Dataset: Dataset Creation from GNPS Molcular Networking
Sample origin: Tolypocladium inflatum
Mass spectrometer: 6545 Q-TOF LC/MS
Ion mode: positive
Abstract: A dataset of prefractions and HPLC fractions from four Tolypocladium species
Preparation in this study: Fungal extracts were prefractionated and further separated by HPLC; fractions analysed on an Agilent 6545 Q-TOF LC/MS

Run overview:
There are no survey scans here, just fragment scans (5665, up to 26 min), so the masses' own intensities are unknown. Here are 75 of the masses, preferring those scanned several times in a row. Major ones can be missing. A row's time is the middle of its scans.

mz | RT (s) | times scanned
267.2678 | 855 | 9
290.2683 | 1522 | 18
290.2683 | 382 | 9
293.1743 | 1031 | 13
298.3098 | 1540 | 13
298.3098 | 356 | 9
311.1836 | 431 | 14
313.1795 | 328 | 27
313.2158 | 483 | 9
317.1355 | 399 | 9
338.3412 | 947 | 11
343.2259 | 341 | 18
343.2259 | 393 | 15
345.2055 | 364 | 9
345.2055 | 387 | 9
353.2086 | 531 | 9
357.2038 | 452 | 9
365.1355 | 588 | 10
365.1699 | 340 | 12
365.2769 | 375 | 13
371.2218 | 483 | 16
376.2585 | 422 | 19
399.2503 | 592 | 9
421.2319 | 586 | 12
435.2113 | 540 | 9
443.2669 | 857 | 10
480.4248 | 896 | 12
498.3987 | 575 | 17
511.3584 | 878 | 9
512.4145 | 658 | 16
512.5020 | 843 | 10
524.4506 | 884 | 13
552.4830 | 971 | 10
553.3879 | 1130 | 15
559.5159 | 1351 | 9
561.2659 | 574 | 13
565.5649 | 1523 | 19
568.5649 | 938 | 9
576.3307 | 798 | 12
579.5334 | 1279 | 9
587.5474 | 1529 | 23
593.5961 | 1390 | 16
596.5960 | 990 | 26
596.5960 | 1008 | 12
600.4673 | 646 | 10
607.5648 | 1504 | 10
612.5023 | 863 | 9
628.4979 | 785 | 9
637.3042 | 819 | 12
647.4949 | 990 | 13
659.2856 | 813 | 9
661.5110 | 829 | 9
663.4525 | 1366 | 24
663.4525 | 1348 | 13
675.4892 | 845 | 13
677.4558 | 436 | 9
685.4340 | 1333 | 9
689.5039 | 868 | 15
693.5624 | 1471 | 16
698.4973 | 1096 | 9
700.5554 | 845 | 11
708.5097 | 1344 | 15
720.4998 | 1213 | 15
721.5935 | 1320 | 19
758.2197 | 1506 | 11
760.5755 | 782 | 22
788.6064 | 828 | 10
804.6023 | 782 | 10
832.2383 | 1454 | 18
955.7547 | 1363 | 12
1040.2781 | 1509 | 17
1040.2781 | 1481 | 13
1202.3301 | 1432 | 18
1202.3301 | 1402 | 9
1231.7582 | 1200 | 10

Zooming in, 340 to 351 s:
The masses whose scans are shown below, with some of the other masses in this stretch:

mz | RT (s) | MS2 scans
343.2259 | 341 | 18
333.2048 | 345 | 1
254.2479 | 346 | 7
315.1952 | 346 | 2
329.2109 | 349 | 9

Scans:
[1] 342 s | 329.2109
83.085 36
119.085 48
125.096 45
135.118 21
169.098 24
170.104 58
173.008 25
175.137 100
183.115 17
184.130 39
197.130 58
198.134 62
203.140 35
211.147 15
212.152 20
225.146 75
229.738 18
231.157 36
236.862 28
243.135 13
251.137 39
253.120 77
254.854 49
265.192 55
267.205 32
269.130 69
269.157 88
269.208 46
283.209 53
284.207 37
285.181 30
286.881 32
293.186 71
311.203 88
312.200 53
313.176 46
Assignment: Best ion formula, uncertain: C21H29O3+. Some main peaks are unassigned, so the spectrum may be mixed.

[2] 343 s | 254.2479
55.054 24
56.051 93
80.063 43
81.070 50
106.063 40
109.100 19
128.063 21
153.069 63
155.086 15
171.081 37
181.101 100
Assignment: Best ion formula, uncertain: C16H32NO+. This scan alone may not settle the call. Some main peaks are unassigned, so the spectrum may be mixed.

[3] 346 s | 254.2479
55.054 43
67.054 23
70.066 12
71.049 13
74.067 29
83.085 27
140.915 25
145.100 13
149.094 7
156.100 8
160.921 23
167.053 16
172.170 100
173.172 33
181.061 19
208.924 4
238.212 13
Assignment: Likely formula C16H31NO ([M+H]+, ion C16H32NO+). (p = 0.80).
Annotated peaks: 55.054 = C4H7+; 67.054 = C5H7+; 71.049 = C4H7O+; 83.085 = C6H11+; 172.170 = C10H22NO+ (C6H10 lost)

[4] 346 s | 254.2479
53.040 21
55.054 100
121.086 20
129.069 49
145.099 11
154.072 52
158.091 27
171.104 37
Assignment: Best ion formula, uncertain: C16H32NO+.

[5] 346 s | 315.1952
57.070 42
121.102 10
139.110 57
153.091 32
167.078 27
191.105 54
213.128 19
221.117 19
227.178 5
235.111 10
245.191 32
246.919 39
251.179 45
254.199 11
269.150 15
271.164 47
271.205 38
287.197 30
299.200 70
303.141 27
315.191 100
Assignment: Neutral losses: CO2 to 271.205, CH2O2 + H2O to 251.179. Low-mass fragments fit 121.102 C9H13+, 57.070 C4H9+. No confident formula. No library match.

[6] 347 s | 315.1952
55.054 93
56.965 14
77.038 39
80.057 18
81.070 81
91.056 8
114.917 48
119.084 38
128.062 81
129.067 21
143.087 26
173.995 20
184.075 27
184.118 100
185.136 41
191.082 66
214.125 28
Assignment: Best ion formula, uncertain: C20H27O3+. Some main peaks are unassigned, so the spectrum may be mixed.

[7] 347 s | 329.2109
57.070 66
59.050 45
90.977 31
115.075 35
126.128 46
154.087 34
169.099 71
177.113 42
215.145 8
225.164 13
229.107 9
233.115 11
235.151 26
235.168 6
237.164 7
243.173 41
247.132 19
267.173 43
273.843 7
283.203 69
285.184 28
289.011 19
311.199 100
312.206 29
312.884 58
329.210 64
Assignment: Likely formula C21H28O3 ([M+H]+, ion C21H29O3+).

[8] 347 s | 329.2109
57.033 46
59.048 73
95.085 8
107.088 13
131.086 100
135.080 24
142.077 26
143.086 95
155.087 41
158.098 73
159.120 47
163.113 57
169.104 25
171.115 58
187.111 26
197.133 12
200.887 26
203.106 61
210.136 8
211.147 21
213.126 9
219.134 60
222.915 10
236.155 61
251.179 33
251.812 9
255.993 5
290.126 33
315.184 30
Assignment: Likely formula C21H28O3 ([M+H]+, ion C21H29O3+). (p = 0.86).
Ranked candidates for C21H28O3 [M+H]+: Nomegestrol, CC(=O)C1(O)CCC2C3C=C(C)C4=CC(=O)CCC4C3CCC21C 0.46; CC(=O)OC1C=CC2(C)C(=C1)CCC1C2CCC2(C)C(=O)CCC12 0.09; CC(=O)OC1C=C2C=CC3C4CCC(=O)C4(C)CCC3C2(C)CC1 0.07; something else 0.38
Annotated peaks: 57.033 = C3H5O+; 59.048 = C3H7O+; 95.085 = C7H11+; 131.086 = C10H11+; 135.080 = C9H11O+; 142.077 = C11H10+•; 143.086 = C11H11+; 187.111 = C13H15O+; 197.133 = C15H17+; 203.106 = C13H15O2+; 211.147 = C16H19+; 236.155 = C18H20+•; 251.179 = C19H23+ (C2H6O3 lost)

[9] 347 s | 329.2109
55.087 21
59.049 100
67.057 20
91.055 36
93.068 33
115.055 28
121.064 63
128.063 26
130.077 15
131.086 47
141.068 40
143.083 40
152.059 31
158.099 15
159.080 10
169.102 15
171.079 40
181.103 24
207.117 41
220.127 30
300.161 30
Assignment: Composition C21H29O3+; not identified further.

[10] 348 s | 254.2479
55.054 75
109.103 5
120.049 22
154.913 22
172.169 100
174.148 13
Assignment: Composition C16H32NO+; not identified further. (p = 0.96).
Annotated peaks: 55.054 = C4H7+; 172.169 = C10H22NO+ (C6H10 lost)

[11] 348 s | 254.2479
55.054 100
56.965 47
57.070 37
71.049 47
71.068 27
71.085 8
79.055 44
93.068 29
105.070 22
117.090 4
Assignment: Best ion formula, uncertain: C16H32NO+. (p = 0.82).
Annotated peaks: 55.054 = C4H7+; 57.070 = C4H9+; 71.049 = C4H7O+; 71.085 = C5H11+; 79.055 = C6H7+; 105.070 = C8H9+

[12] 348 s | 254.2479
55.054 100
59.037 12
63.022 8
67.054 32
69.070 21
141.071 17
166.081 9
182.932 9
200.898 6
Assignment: Likely formula C16H31NO ([M+H]+, ion C16H32NO+). (p = 0.80).
Annotated peaks: 55.054 = C4H7+; 67.054 = C5H7+; 69.070 = C5H9+

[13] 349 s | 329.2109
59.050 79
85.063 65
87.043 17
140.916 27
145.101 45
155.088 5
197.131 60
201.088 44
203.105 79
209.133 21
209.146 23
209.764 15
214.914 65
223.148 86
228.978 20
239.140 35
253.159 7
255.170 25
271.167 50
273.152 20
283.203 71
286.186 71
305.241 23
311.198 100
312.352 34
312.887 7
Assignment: Low-mass fragments fit 145.101 C11H13+, 87.043 C4H7O2+, 59.050 C3H7O+. No confident formula. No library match.

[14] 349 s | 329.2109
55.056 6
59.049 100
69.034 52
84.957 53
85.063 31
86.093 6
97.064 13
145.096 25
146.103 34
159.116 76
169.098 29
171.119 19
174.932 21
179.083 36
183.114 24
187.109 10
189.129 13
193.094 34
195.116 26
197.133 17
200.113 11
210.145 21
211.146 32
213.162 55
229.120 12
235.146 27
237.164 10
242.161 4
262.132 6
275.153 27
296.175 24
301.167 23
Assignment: Composition C21H29O3+; not identified further.

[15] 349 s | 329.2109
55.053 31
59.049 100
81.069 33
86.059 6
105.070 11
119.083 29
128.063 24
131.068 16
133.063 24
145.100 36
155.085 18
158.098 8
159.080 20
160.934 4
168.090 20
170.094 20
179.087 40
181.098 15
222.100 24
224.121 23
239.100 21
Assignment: Best ion formula, uncertain: C21H29O3+. (p = 0.77).
Annotated peaks: 59.049 = C3H7O+; 81.069 = C6H9+; 105.070 = C8H9+; 128.063 = C10H8+•; 145.100 = C11H13+; 155.085 = C12H11+; 159.080 = C11H11O+

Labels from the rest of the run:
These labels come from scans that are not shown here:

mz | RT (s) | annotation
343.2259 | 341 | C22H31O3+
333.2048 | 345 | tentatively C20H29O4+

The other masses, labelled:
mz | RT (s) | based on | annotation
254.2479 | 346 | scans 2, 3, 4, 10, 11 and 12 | probably C16H31NO [M+H]+
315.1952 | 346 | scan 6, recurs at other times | tentatively C20H27O3+ (the spectrum may be mixed) (perhaps background, or a peak's tail)
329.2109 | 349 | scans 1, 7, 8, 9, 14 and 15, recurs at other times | probably C21H28O3 [M+H]+ (perhaps background, or a peak's tail)